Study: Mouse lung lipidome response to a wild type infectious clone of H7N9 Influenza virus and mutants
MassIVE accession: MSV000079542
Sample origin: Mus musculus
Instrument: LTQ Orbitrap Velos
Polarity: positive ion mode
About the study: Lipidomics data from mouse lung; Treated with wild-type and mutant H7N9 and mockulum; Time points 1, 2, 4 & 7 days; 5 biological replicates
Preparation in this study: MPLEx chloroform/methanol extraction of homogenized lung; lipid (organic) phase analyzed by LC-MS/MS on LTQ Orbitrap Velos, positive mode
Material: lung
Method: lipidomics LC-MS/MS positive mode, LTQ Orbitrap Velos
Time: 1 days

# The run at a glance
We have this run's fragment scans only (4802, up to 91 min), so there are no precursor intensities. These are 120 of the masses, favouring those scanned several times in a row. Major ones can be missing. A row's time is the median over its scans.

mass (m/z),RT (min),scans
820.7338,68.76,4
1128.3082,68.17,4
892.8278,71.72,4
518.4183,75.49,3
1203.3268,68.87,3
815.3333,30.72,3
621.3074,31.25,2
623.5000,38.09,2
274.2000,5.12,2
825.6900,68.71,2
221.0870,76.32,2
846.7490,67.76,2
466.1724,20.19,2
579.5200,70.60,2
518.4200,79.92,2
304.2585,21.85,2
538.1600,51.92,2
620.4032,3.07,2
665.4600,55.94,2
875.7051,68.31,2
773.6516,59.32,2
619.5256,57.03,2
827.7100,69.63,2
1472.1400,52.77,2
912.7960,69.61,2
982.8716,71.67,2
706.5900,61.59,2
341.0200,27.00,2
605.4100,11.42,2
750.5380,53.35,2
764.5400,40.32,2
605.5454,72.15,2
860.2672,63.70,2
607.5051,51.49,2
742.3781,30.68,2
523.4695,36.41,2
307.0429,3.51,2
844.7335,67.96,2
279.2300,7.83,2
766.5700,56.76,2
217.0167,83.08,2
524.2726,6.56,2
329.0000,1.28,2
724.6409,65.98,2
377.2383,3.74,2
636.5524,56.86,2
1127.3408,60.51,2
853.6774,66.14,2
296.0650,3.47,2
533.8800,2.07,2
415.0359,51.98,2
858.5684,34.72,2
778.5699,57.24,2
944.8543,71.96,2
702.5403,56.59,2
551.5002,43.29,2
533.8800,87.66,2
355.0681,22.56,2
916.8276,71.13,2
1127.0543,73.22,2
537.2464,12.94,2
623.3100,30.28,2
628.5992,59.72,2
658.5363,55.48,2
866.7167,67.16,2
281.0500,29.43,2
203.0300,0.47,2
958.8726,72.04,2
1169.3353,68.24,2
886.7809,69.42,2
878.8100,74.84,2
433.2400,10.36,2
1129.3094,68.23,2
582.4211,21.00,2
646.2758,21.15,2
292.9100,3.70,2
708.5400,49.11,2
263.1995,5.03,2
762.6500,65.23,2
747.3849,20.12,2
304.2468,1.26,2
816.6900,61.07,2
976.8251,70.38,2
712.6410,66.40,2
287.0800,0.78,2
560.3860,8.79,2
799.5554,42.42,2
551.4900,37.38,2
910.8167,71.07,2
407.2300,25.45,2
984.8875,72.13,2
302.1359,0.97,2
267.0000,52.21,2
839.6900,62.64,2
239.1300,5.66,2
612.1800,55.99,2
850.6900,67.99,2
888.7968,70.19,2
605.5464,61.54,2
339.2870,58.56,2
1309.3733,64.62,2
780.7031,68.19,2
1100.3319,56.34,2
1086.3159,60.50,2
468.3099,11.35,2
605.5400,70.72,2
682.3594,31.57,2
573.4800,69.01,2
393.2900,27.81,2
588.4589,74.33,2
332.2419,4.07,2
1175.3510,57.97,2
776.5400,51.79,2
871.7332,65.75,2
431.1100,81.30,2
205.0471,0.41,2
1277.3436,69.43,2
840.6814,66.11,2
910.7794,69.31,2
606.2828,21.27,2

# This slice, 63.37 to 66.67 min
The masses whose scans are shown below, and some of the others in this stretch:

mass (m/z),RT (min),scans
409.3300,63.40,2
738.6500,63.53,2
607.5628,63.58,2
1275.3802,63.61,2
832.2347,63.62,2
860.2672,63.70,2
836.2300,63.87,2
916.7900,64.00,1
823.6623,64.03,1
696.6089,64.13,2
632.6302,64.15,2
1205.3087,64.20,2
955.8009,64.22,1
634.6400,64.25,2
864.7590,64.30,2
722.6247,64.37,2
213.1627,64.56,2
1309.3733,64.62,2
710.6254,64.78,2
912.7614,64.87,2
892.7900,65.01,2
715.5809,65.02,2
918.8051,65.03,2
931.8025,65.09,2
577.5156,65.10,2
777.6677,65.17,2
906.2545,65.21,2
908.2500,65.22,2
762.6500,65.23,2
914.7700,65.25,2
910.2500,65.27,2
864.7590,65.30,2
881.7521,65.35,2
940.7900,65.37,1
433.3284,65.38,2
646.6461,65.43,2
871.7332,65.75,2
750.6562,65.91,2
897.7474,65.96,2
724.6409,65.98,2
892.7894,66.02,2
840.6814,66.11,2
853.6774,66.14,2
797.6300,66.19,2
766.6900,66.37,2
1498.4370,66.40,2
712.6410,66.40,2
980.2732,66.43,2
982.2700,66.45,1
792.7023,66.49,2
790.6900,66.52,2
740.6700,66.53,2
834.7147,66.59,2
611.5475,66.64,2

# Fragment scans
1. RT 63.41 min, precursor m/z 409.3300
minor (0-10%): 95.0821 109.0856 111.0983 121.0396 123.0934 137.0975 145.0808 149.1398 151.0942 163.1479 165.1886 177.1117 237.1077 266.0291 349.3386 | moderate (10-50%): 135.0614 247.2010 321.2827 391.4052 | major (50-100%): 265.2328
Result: Ion formula C25H45O4+; adduct and structure open. This scan alone may not settle the call. Much of the strong signal is not assigned to this ion.

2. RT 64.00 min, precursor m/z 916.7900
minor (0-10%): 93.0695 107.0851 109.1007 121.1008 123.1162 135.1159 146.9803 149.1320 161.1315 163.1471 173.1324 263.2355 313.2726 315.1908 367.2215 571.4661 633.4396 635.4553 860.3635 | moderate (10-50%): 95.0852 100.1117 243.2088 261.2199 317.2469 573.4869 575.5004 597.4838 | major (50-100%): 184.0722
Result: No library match. Formula: undetermined. Fragments with one fitting formula: 149.1320 C11H17+, 135.1159 C10H15+, 121.1008 C9H13+, 100.1117 C6H14N+, 95.0852 C7H11+.

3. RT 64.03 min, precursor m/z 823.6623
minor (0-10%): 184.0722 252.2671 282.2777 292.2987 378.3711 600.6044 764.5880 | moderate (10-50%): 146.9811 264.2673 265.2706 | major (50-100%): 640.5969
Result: Assigned ions: 764.5880 C43H84NNaO6P+, 292.2987 C20H38N+, 282.2777 C18H36NO+, 264.2673 C18H34N+, 252.2671 C17H34N+, 146.9811 C2H5NaO4P+. C46H93N2NaO6P+; most likely C46H93N2O6P as [M+Na]+. No structure assigned. Estimated probability 0.90.

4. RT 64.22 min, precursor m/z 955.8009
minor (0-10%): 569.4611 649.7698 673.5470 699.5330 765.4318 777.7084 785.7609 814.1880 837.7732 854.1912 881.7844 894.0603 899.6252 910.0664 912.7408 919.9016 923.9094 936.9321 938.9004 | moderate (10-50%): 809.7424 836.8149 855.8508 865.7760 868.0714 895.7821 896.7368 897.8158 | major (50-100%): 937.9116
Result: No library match. Formula: undetermined. Precursor loses C2H4O2 to 895.7821, C6H10O4 to 809.7424.

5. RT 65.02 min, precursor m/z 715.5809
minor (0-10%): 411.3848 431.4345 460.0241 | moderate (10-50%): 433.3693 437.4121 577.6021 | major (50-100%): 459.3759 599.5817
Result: Ion formula C43H80NaO6+; adduct and structure open. This scan alone may not settle the call.

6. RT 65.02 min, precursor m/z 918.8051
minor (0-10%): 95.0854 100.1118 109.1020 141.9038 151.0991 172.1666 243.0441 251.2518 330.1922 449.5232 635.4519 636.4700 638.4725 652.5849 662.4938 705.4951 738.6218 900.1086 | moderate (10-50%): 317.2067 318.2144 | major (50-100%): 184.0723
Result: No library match. Formula: undetermined. Fragments with one fitting formula: 100.1118 C6H14N+, 95.0854 C7H11+.

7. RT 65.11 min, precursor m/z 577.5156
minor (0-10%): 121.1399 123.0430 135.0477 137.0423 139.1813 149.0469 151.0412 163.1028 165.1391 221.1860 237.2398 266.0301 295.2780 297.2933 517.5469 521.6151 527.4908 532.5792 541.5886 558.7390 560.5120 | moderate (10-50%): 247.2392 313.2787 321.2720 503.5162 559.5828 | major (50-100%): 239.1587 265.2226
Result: Ion formula C37H69O4+; adduct and structure open. This scan alone may not settle the call. Much of the strong signal is not assigned to this ion.

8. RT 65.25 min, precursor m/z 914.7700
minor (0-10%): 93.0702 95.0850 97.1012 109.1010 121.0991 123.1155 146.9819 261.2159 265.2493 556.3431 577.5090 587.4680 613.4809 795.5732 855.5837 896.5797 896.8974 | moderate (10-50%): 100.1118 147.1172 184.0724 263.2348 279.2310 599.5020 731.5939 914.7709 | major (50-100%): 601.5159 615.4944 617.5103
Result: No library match. Formula: undetermined. Fragments with one fitting formula: 123.1155 C9H15+, 109.1010 C8H13+, 100.1118 C6H14N+, 95.0850 C7H11+, 93.0702 C7H9+.

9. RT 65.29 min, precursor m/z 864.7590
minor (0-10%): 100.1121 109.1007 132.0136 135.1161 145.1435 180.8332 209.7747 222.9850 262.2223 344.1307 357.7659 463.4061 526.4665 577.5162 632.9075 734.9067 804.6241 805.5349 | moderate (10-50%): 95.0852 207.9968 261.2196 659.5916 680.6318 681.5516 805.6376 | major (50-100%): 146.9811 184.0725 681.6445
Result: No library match. Formula: undetermined. Fragments with one fitting formula: 135.1161 C10H15+, 109.1007 C8H13+, 100.1121 C6H14N+, 95.0852 C7H11+.

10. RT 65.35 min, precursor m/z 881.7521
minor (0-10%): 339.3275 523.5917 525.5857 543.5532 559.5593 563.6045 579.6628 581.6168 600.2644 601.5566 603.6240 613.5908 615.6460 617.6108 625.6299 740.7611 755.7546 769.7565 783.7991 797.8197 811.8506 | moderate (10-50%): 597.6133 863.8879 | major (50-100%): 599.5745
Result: C57H101O6+; most likely C57H100O6 as [M+H]+. No structure assigned. Estimated probability 0.88. Likely class: Glycerolipids. This scan alone may not settle the call.

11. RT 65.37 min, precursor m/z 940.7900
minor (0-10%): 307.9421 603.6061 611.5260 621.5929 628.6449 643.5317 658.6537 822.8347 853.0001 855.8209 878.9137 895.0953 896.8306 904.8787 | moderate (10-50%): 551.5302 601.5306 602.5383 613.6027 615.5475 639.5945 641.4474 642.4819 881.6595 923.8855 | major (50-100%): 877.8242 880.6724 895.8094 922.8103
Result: Assigned product ions: 621.5929 C44H77O+, 603.6061 C41H79O2+. Best ion formula, uncertain: C59H106NO7+. Much of the strong signal is not assigned to this ion.

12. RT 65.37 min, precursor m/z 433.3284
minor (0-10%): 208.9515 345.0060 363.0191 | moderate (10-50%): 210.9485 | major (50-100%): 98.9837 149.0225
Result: Best ion formula, uncertain: C27H45O4+. Much of the strong signal is not assigned to this ion.

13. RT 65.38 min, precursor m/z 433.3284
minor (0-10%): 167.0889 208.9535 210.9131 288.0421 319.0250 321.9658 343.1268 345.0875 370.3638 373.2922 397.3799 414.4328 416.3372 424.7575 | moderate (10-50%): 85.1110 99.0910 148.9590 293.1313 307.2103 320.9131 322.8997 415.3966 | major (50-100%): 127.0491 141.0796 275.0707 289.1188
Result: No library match. Formula: undetermined. Fragments with one fitting formula: 127.0491 C5H7N2O2+, 99.0910 C5H11N2+.

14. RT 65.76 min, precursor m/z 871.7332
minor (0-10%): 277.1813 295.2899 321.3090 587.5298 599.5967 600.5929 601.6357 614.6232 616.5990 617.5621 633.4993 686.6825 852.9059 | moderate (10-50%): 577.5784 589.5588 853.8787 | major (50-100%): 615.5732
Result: Best ion formula, uncertain: C53H100NaO7+. This scan alone may not settle the call.

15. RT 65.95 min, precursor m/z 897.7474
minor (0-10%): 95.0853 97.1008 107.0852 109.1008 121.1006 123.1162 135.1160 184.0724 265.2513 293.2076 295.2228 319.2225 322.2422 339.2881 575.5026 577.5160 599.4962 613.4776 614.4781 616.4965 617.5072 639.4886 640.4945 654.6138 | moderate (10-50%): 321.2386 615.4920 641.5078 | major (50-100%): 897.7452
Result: Assigned ions: 641.5078 C39H70NaO5+, 615.4920 C37H68NaO5+, 321.2386 C18H34NaO3+. Best ion formula, uncertain: C55H102NaO7+.

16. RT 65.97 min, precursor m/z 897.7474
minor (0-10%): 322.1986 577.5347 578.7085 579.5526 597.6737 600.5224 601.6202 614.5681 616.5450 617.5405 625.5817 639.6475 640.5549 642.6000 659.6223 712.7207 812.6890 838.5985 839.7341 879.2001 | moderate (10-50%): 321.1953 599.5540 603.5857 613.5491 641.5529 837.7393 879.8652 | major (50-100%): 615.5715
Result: Best ion formula, uncertain: C55H102NaO7+.

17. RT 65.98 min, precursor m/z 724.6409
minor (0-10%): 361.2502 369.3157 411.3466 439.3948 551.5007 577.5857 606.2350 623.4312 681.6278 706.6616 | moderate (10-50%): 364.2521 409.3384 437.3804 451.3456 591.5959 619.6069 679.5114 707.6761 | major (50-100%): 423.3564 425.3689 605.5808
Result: Ion formula C44H86NO6+; adduct and structure open. This scan alone may not settle the call.

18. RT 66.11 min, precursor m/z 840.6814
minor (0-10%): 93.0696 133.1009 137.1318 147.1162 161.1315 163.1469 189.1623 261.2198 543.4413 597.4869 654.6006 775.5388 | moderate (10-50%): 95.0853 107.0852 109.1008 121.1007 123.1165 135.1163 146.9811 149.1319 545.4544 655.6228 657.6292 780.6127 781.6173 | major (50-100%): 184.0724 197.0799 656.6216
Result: A weak lead: PE 44:1, C49H96NO8P, [M+H-H2O]+. This scan alone may not settle the call. Estimated probability 0.65.

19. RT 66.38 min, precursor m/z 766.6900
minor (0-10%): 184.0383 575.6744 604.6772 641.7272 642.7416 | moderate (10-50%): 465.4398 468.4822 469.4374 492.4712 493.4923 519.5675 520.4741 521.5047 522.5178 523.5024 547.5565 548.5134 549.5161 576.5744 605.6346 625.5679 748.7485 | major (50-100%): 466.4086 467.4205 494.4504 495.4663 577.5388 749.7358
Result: Ion formula C47H92NO6+; adduct and structure open. This scan alone may not settle the call.

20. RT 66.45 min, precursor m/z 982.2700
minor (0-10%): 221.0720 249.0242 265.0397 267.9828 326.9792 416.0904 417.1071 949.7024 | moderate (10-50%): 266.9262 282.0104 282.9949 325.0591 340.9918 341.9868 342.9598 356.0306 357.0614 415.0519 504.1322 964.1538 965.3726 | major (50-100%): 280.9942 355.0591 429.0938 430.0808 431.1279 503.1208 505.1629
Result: Likely siloxane background ion. This scan alone may not settle the call. Estimated probability 0.93.

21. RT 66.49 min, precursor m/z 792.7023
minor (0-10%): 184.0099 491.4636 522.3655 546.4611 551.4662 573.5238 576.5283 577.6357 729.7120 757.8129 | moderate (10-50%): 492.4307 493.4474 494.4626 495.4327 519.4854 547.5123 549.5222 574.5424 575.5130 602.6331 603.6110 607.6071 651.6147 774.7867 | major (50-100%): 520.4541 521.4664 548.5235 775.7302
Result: Peaks explained: 549.5222 C36H69O3+, 520.4541 C29H62NO6+. Best ion formula, uncertain: C49H94NO6+.

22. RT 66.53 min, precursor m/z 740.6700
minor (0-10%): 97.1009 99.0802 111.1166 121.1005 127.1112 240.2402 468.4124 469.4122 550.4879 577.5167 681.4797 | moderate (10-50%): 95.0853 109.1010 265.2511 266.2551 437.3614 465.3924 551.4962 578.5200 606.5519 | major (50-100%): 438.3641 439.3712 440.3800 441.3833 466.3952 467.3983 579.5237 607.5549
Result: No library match. Formula: undetermined. Fragments with one fitting formula: 127.1112 C8H15O+, 109.1010 C8H13+, 99.0802 C6H11O+, 97.1009 C7H13+, 95.0853 C7H11+.

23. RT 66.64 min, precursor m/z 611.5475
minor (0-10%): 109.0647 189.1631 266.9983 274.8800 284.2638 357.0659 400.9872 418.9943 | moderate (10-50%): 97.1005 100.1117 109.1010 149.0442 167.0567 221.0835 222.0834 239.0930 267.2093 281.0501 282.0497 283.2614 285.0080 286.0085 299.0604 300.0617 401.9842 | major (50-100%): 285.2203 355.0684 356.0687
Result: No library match. Formula: undetermined. Fragments with one fitting formula: 109.1010 C8H13+, 109.0647 C7H9O+, 100.1117 C6H14N+, 97.1005 C7H13+.

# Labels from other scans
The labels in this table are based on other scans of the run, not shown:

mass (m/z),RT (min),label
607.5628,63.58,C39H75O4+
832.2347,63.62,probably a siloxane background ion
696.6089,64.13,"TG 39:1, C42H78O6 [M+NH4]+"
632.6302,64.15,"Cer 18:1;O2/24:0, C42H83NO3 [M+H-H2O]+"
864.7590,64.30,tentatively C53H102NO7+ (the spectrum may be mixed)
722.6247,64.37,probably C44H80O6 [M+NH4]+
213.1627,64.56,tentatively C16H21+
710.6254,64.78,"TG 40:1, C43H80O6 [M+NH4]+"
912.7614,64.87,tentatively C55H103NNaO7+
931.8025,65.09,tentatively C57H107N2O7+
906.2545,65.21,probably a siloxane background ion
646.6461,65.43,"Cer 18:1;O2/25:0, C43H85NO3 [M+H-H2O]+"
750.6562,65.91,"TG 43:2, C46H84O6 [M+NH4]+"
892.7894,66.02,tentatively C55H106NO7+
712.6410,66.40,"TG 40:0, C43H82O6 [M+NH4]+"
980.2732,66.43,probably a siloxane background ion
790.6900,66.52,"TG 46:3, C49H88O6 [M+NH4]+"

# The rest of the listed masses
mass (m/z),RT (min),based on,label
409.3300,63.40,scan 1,probably C25H45O4+ (the spectrum may be mixed)
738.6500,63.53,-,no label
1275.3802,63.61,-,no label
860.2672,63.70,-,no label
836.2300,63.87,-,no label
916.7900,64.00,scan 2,no label
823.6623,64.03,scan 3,probably C46H93N2O6P [M+Na]+
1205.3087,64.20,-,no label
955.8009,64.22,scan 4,no label
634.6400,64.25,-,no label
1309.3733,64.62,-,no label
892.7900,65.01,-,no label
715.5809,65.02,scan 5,probably C43H80NaO6+
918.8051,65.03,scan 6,no label
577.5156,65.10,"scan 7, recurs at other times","probably C37H69O4+ (the spectrum may be mixed) (perhaps background, or a peak's tail)"
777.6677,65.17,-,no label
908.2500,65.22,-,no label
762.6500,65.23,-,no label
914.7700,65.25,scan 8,no label
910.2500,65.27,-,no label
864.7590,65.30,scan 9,no label
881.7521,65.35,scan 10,probably C57H100O6 [M+H]+
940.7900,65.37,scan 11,tentatively C59H106NO7+ (the spectrum may be mixed)
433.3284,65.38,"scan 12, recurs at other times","tentatively C27H45O4+ (the spectrum may be mixed) (perhaps background, or a peak's tail)"
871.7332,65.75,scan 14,tentatively C53H100NaO7+
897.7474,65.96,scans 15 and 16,tentatively C55H102NaO7+
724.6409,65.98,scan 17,probably C44H86NO6+
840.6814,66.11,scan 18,"tentatively PE 44:1, C49H96NO8P [M+H-H2O]+"
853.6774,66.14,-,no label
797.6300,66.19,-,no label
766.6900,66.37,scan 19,probably C47H92NO6+
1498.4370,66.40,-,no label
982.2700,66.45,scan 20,probably a siloxane background ion
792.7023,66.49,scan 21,tentatively C49H94NO6+
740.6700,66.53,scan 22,no label
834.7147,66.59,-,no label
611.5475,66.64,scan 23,no label